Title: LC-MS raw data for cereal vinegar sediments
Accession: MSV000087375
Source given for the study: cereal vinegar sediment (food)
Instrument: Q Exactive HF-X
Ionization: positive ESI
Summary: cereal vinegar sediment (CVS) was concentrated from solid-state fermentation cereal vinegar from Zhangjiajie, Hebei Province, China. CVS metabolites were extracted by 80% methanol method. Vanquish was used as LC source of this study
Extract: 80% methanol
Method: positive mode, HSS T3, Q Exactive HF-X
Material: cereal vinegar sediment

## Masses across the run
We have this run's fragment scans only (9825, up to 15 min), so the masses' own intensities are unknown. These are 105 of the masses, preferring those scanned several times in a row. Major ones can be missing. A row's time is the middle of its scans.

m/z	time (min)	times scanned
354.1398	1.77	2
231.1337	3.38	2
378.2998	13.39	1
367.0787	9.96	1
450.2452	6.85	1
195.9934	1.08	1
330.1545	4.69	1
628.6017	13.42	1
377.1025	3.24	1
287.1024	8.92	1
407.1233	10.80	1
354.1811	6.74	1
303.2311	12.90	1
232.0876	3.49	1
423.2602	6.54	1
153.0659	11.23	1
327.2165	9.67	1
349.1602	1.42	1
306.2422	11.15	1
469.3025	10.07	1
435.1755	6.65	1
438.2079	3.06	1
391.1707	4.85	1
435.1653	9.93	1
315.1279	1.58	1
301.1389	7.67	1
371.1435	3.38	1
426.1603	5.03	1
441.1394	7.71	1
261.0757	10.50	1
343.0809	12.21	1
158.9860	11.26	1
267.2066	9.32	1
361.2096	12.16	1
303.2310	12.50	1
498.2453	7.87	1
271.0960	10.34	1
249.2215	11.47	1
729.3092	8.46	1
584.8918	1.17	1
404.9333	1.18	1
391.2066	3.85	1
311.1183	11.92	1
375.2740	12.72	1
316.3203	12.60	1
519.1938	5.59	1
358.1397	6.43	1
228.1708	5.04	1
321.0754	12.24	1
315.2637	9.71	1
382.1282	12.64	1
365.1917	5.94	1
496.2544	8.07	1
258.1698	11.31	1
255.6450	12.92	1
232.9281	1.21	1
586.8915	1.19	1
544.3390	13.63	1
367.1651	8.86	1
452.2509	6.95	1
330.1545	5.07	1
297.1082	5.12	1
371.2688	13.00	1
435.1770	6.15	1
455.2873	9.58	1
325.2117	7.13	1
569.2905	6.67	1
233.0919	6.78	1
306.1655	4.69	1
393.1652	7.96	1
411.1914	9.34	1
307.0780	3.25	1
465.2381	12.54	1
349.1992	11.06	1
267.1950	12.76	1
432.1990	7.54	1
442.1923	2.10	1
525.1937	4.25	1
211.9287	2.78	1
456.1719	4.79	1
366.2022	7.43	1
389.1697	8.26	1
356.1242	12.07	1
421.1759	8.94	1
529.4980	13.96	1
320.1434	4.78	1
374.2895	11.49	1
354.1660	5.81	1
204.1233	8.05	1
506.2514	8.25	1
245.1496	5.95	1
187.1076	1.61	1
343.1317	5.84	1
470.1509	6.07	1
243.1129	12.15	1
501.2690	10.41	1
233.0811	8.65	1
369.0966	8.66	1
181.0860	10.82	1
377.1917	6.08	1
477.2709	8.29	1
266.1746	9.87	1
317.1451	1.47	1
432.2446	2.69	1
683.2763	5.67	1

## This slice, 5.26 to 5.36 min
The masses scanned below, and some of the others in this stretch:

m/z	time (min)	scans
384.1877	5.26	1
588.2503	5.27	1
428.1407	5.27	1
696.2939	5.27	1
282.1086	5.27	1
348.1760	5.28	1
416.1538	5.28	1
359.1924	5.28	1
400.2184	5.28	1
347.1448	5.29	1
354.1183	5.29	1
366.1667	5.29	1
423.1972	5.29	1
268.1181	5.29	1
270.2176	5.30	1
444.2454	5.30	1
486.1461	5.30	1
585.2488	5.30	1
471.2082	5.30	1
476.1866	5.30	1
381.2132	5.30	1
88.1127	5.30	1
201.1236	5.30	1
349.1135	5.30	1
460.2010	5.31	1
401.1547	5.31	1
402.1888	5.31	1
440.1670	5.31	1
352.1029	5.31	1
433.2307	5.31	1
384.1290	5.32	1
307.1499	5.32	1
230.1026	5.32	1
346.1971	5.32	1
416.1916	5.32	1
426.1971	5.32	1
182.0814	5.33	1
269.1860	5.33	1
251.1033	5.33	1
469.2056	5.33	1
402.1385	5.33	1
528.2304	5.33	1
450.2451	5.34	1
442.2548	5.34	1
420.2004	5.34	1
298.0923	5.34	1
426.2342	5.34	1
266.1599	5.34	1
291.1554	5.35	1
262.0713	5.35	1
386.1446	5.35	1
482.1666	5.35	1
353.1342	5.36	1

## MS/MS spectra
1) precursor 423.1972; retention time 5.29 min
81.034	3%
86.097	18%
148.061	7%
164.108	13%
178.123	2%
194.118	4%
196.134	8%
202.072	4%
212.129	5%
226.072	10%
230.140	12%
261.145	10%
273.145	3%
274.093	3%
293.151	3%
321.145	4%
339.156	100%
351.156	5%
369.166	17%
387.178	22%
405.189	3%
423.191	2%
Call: C17H31N2O10+; most likely C17H30N2O10 as [M+H]+. No structure assigned. Estimated probability 0.98.
Fragment ions:
- m/z 387.178 C17H27N2O8+ (loss of 2 H2O)
- m/z 369.166 C17H25N2O7+ (loss of 3 H2O)
- m/z 351.156 C17H23N2O6+
- m/z 339.156 C16H23N2O6+
- m/z 261.145 C11H21N2O5+
- m/z 230.140 C11H20NO4+
- m/z 226.072 C10H12NO5+
- m/z 212.129 C11H18NO3+
- m/z 202.072 C8H12NO5+
- m/z 196.134 C11H18NO2+
- m/z 164.108 C10H14NO+
- m/z 148.061 C5H10NO4+
- m/z 86.097 C5H12N+
Possible structures for C17H30N2O10 [M+H]+ (probability):
- CC(C)CC(NCC(=O)C(O)C(O)C(O)CO)C(=O)NC(CCC(=O)O)C(=O)O (in silico) (0.14)
- N-Fructosyl isoleucylglutamate, CCC(C)C(NCC1(O)OCC(O)C(O)C1O)C(=O)NC(CCC(=O)O)C(=O)O (0.05)
- CCC(C)C(NCC(=O)C(O)C(O)C(O)CO)C(=O)NC(CCC(=O)O)C(=O)O (in silico) (0.03)
- something else (0.78)

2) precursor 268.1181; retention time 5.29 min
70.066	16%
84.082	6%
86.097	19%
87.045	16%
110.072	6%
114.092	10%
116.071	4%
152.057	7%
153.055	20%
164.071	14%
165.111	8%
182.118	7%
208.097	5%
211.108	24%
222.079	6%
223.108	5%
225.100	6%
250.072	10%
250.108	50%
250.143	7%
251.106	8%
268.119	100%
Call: The ion is C13H18NO5+. Estimated probability 0.98.
Fragment ions:
- m/z 268.119 C13H18NO5+ (precursor)
- m/z 250.108 C13H16NO4+ (loss of H2O)
- m/z 225.100 C11H15NO4+•
- m/z 208.097 C11H14NO3+ (loss of C2H4O2)
- m/z 182.118 C10H16NO2+ (loss of C3H2O3)
- m/z 164.071 C9H10NO2+
- m/z 153.055 C8H9O3+
- m/z 116.071 C5H10NO2+
- m/z 114.092 C6H12NO+
- m/z 87.045 C4H7O2+
- m/z 86.097 C5H12N+
- m/z 84.082 C5H10N+
- m/z 70.066 C4H8N+

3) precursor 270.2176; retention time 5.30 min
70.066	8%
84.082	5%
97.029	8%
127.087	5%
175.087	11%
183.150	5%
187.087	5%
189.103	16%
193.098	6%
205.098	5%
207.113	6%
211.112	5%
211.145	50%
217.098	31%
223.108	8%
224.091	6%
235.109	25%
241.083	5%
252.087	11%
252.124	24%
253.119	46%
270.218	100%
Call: Neutral losses: C3H9N to 211.145. Fragments with one fitting formula: 127.087 C6H11N2O+, 97.029 C5H5O2+, 84.082 C5H10N+, 70.066 C4H8N+.

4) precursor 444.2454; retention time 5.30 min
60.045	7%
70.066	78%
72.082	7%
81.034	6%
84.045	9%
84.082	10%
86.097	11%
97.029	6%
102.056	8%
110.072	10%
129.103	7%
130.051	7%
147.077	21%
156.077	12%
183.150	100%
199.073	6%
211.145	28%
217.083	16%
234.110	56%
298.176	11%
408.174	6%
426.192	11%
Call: Fragments with one fitting formula: 156.077 C6H10N3O2+, 147.077 C5H11N2O3+, 130.051 C5H8NO3+, 129.103 C6H13N2O+, 110.072 C5H8N3+, 102.056 C4H8NO2+, 97.029 C5H5O2+, 86.097 C5H12N+, 84.082 C5H10N+, 84.045 C4H6NO+, 81.034 C5H5O+, 72.082 C4H10N+, 70.066 C4H8N+, 60.045 C2H6NO+. Ranked ion formulas (unconfirmed): C19H34N5O7+, score 0.14.

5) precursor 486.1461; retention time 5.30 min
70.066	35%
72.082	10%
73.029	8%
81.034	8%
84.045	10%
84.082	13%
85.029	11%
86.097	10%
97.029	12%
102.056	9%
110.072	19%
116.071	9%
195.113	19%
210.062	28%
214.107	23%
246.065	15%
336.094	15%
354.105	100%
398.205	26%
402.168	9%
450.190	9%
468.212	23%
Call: Neutral losses: C5H8O4 to 354.105. Fragments with one fitting formula: 116.071 C5H10NO2+, 110.072 C5H8N3+, 102.056 C4H8NO2+, 97.029 C5H5O2+, 86.097 C5H12N+, 85.029 C4H5O2+, 84.082 C5H10N+, 84.045 C4H6NO+, 81.034 C5H5O+, 73.029 C3H5O2+, 72.082 C4H10N+, 70.066 C4H8N+.

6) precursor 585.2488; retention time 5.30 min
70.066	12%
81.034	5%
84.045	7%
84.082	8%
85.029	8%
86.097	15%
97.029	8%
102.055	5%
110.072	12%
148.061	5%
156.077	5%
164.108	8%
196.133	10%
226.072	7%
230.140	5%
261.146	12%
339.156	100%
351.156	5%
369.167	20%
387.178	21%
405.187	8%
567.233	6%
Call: Neutral losses: C12H20O10 to 261.146. Fragments with one fitting formula: 164.108 C10H14NO+, 110.072 C5H8N3+, 102.055 C4H8NO2+, 97.029 C5H5O2+, 86.097 C5H12N+, 85.029 C4H5O2+, 84.045 C4H6NO+, 81.034 C5H5O+, 70.066 C4H8N+.

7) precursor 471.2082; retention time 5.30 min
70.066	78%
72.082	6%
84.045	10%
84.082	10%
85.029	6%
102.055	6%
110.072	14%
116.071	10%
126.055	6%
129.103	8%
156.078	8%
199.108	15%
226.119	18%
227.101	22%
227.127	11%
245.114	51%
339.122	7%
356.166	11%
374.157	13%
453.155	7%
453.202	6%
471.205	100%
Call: Fragments with one fitting formula: 156.078 C6H10N3O2+, 129.103 C6H13N2O+, 126.055 C6H8NO2+, 116.071 C5H10NO2+, 110.072 C5H8N3+, 102.055 C4H8NO2+, 85.029 C4H5O2+, 84.082 C5H10N+, 84.045 C4H6NO+, 72.082 C4H10N+, 70.066 C4H8N+. Ranked ion formulas (unconfirmed): C20H31N4O9+, score 0.10.

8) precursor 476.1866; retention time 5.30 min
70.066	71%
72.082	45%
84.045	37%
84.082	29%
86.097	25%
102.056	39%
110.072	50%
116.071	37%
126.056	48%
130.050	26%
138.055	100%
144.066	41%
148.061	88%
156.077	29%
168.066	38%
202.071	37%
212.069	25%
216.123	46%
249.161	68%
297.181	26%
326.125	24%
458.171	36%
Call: Fragments with one fitting formula: 156.077 C6H10N3O2+, 148.061 C5H10NO4+, 144.066 C6H10NO3+, 138.055 C7H8NO2+, 130.050 C5H8NO3+, 126.056 C6H8NO2+, 116.071 C5H10NO2+, 110.072 C5H8N3+, 102.056 C4H8NO2+, 86.097 C5H12N+, 84.082 C5H10N+, 84.045 C4H6NO+, 72.082 C4H10N+, 70.066 C4H8N+. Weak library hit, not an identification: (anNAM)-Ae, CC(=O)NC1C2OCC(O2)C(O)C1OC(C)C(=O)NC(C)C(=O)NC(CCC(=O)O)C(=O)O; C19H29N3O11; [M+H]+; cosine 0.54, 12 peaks.

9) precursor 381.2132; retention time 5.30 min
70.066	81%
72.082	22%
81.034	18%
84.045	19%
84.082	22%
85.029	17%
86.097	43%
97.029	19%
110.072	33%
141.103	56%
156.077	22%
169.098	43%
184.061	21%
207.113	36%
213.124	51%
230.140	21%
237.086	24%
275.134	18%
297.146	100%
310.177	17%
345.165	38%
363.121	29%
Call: Ion formula probably C18H29N4O5+. Estimated probability 0.56.
Fragment ions:
- m/z 310.177 C15H24N3O4+ (loss of C3H5NO)
- m/z 297.146 C14H21N2O5+ (loss of C4H8N2)
- m/z 230.140 C11H20NO4+
- m/z 213.124 C10H17N2O3+
- m/z 207.113 C11H15N2O2+
- m/z 184.061 C8H10NO4+
- m/z 169.098 C8H13N2O2+
- m/z 156.077 C6H10N3O2+
- m/z 141.103 C7H13N2O+
- m/z 110.072 C5H8N3+
- m/z 97.029 C5H5O2+
- m/z 86.097 C5H12N+
- m/z 85.029 C4H5O2+
- m/z 84.082 C5H10N+
- m/z 84.045 C4H6NO+
- m/z 81.034 C5H5O+
- m/z 72.082 C4H10N+
- m/z 70.066 C4H8N+

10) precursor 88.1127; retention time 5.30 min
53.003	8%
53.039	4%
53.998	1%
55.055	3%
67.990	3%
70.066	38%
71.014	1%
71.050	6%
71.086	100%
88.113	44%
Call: Neutral losses: NH3 to 71.086. Fragments with one fitting formula: 71.086 C5H11+.

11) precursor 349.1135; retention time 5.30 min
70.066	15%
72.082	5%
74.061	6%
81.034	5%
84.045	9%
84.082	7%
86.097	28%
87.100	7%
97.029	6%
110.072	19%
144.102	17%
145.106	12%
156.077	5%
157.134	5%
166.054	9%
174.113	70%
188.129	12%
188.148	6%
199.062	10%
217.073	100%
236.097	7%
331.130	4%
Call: Neutral losses: C5H8O4 to 217.073. Fragments with one fitting formula: 174.113 C8H16NO3+, 156.077 C6H10N3O2+, 144.102 C7H14NO2+, 110.072 C5H8N3+, 97.029 C5H5O2+, 86.097 C5H12N+, 84.082 C5H10N+, 84.045 C4H6NO+, 74.061 C3H8NO+, 72.082 C4H10N+, 70.066 C4H8N+.

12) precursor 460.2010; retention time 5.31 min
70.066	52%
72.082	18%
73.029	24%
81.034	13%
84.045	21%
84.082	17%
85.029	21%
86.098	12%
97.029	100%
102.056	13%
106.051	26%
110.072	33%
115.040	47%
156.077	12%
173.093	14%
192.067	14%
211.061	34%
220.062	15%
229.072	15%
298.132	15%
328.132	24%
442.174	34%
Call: Ion formula probably C17H34NO13+. Estimated probability 0.87.
Fragment ions:
- m/z 229.072 C10H13O6+
- m/z 220.062 C11H10NO4+
- m/z 211.061 C10H11O5+
- m/z 192.067 C10H10NO3+
- m/z 115.040 C5H7O3+
- m/z 97.029 C5H5O2+
- m/z 85.029 C4H5O2+
- m/z 81.034 C5H5O+
- m/z 73.029 C3H5O2+

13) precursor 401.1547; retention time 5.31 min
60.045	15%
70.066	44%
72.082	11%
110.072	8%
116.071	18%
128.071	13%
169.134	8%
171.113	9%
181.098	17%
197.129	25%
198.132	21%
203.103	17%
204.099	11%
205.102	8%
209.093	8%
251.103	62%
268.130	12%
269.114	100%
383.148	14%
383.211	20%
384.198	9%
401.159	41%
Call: Neutral losses: C5H8O4 to 269.114. Ranked ion formulas (unconfirmed): C17H25N2O9+, score 0.51. If right, neutral C17H24N2O9, [M+H]+. Under C17H25N2O9+: peaks explained: 383.148 C17H23N2O8+, 269.114 C12H17N2O5+, 251.103 C12H15N2O4+, 209.093 C10H13N2O3+, 205.102 C16H13+, 203.103 C8H15N2O4+, 197.129 C10H17N2O2+, 181.098 C9H13N2O2+, 171.113 C8H15N2O2+, 169.134 C9H17N2O+, 128.071 C6H10NO2+, 116.071 C5H10NO2+, 72.082 C4H10N+, 70.066 C4H8N+, 60.045 C2H6NO+.

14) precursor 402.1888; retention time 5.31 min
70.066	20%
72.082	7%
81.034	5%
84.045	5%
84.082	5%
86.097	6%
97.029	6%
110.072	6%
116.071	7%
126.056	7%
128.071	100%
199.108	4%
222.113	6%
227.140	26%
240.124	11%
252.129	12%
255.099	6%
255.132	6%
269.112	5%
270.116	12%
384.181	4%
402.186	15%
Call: Fragments with one fitting formula: 128.071 C6H10NO2+, 126.056 C6H8NO2+, 116.071 C5H10NO2+, 110.072 C5H8N3+, 97.029 C5H5O2+, 86.097 C5H12N+, 84.082 C5H10N+, 72.082 C4H10N+, 70.066 C4H8N+.

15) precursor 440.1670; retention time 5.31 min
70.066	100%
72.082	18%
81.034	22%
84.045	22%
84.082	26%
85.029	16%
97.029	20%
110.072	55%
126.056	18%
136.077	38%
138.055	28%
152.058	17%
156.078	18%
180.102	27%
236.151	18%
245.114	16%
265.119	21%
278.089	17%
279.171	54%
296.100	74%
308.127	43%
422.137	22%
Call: Neutral losses: C5H8O4 to 308.127. Fragments with one fitting formula: 156.078 C6H10N3O2+, 138.055 C7H8NO2+, 136.077 C8H10NO+, 126.056 C6H8NO2+, 110.072 C5H8N3+, 97.029 C5H5O2+, 85.029 C4H5O2+, 84.082 C5H10N+, 84.045 C4H6NO+, 81.034 C5H5O+, 72.082 C4H10N+, 70.066 C4H8N+. Ranked ion formulas (unconfirmed): C19H26N3O9+, score 0.25; C20H30N3O4S2+, score 0.19.

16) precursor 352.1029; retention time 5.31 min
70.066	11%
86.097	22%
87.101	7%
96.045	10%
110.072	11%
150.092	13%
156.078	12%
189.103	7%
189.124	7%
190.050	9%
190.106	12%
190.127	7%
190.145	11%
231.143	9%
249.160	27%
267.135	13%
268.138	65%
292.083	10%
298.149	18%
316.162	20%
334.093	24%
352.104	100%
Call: Neutral losses: H2O to 334.093, C2H4O2 to 292.083, C6H10O5 to 190.050. Fragments with one fitting formula: 156.078 C6H10N3O2+, 150.092 C9H12NO+, 110.072 C5H8N3+, 96.045 C5H6NO+, 86.097 C5H12N+, 70.066 C4H8N+.

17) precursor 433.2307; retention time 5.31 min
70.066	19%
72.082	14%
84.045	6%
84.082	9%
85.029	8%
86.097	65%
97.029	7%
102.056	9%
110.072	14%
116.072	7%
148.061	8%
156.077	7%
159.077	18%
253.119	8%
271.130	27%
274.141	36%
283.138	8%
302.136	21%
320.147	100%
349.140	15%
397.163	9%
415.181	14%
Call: Ion formula probably C18H33N4O8+. Estimated probability 0.56.
Fragment ions:
- m/z 320.147 C12H22N3O7+
- m/z 302.136 C12H20N3O6+
- m/z 274.141 C11H20N3O5+
- m/z 271.130 C12H19N2O5+
- m/z 253.119 C12H17N2O4+
- m/z 159.077 C6H11N2O3+
- m/z 156.077 C6H10N3O2+
- m/z 148.061 C5H10NO4+
- m/z 116.072 C5H10NO2+
- m/z 110.072 C5H8N3+
- m/z 102.056 C4H8NO2+
- m/z 97.029 C5H5O2+
- m/z 86.097 C5H12N+
- m/z 85.029 C4H5O2+
- m/z 84.082 C5H10N+
- m/z 84.045 C4H6NO+
- m/z 72.082 C4H10N+
- m/z 70.066 C4H8N+

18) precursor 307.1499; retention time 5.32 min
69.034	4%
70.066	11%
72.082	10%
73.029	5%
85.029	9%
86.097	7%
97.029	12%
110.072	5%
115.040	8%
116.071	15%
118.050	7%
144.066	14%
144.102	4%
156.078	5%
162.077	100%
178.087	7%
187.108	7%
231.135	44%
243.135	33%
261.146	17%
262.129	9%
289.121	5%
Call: C12H23N2O7+; most likely C12H22N2O7 as [M+H]+. No structure assigned. Estimated probability 0.98.
Fragment ions:
- m/z 262.129 C11H20NO6+ (loss of CH3NO)
- m/z 261.146 C11H21N2O5+ (loss of CH2O2)
- m/z 243.135 C11H19N2O4+ (loss of CH2O2 + H2O)
- m/z 231.135 C10H19N2O4+ (loss of C2H4O3)
- m/z 187.108 C8H15N2O3+
- m/z 178.087 C10H12NO2+
- m/z 162.077 C6H12NO4+
- m/z 144.066 C6H10NO3+
- m/z 118.050 C4H8NO3+
- m/z 116.071 C5H10NO2+
- m/z 115.040 C5H7O3+
- m/z 97.029 C5H5O2+
- m/z 86.097 C5H12N+
- m/z 85.029 C4H5O2+
- m/z 73.029 C3H5O2+
- m/z 72.082 C4H10N+
- m/z 70.066 C4H8N+
- m/z 69.034 C4H5O+

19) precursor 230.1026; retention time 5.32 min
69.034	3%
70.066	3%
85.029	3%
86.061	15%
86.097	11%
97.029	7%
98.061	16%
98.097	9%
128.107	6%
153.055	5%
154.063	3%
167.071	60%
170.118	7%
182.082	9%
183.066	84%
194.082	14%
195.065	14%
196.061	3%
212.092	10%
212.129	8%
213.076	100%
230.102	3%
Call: The ion is C10H16NO5+. Estimated probability 1.00.
Fragment ions:
- m/z 230.102 C10H16NO5+ (precursor)
- m/z 213.076 C10H13O5+ (loss of NH3)
- m/z 212.092 C10H14NO4+ (loss of H2O)
- m/z 195.065 C10H11O4+ (loss of H2O + NH3)
- m/z 194.082 C10H12NO3+ (loss of 2 H2O)
- m/z 183.066 C9H11O4+ (loss of CH5NO)
- m/z 182.082 C9H12NO3+ (loss of CH4O2)
- m/z 167.071 C9H11O3+ (loss of CH5NO2)
- m/z 153.055 C8H9O3+ (loss of C2H7NO2)
- m/z 128.107 C7H14NO+
- m/z 98.097 C6H12N+
- m/z 98.061 C5H8NO+
- m/z 97.029 C5H5O2+
- m/z 86.097 C5H12N+
- m/z 86.061 C4H8NO+

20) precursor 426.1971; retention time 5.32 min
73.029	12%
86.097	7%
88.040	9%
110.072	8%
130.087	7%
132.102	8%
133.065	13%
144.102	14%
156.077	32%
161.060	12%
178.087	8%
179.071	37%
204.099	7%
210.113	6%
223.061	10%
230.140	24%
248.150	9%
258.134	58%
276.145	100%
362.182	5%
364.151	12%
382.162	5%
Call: C17H32NO11+; most likely C17H31NO11 as [M+H]+. No structure assigned. Estimated probability 0.99.
Fragment ions:
- m/z 362.182 C16H28NO8+ (loss of CH2O2 + H2O)
- m/z 276.145 C12H22NO6+
- m/z 258.134 C12H20NO5+
- m/z 248.150 C11H22NO5+
- m/z 230.140 C11H20NO4+
- m/z 223.061 C11H11O5+
- m/z 210.113 C11H16NO3+
- m/z 179.071 C10H11O3+
- m/z 178.087 C10H12NO2+
- m/z 161.060 C10H9O2+
- m/z 144.102 C7H14NO2+
- m/z 133.065 C9H9O+
- m/z 132.102 C6H14NO2+
- m/z 130.087 C6H12NO2+
- m/z 88.040 C3H6NO2+
- m/z 86.097 C5H12N+
- m/z 73.029 C3H5O2+

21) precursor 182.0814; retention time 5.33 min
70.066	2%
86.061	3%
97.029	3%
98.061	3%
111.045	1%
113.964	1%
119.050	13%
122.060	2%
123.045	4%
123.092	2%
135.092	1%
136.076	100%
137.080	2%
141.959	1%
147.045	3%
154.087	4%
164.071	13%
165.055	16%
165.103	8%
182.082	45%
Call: The ion is C9H12NO3+. Estimated probability 1.00.
Fragment ions:
- m/z 182.082 C9H12NO3+ (precursor)
- m/z 165.055 C9H9O3+ (loss of NH3)
- m/z 164.071 C9H10NO2+ (loss of H2O)
- m/z 154.087 C8H12NO2+ (loss of CO)
- m/z 136.076 C8H10NO+ (loss of CH2O2)
- m/z 123.045 C7H7O2+ (loss of C2H5NO)
- m/z 119.050 C8H7O+ (loss of CH5NO2)

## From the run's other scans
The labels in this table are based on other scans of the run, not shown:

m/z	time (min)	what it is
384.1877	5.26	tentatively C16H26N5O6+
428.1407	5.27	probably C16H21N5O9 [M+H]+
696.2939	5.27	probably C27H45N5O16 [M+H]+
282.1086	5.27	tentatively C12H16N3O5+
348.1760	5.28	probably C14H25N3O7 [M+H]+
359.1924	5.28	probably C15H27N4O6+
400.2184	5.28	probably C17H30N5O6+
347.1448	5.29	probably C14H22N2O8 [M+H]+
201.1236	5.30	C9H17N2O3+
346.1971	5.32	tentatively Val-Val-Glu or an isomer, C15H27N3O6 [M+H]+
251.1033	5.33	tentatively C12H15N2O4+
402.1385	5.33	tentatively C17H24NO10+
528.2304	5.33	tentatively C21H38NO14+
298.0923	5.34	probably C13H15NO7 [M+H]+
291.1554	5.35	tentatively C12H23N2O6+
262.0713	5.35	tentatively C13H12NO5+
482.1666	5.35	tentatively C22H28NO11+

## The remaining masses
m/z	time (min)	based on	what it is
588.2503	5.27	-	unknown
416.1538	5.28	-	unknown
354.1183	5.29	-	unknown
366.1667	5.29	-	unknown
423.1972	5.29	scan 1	probably C17H30N2O10 [M+H]+
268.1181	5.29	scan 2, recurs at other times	C13H18NO5+ (perhaps background, or a peak's tail)
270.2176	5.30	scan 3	unknown
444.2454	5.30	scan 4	unknown
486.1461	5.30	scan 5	unknown
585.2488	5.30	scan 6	unknown
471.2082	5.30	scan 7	unknown
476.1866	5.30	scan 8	unknown
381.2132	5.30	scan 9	tentatively C18H29N4O5+
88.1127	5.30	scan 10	unknown
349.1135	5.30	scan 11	unknown
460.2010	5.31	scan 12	tentatively C17H34NO13+
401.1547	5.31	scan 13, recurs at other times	unknown (perhaps background, or a peak's tail)
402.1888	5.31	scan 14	unknown
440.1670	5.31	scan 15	unknown
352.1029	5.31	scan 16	unknown
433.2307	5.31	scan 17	tentatively C18H33N4O8+
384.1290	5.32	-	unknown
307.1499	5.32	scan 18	probably C12H22N2O7 [M+H]+
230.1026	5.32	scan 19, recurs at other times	C10H16NO5+ (perhaps background, or a peak's tail)
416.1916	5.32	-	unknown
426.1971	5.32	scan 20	probably C17H31NO11 [M+H]+
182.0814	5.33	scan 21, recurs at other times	C9H12NO3+ (perhaps background, or a peak's tail)
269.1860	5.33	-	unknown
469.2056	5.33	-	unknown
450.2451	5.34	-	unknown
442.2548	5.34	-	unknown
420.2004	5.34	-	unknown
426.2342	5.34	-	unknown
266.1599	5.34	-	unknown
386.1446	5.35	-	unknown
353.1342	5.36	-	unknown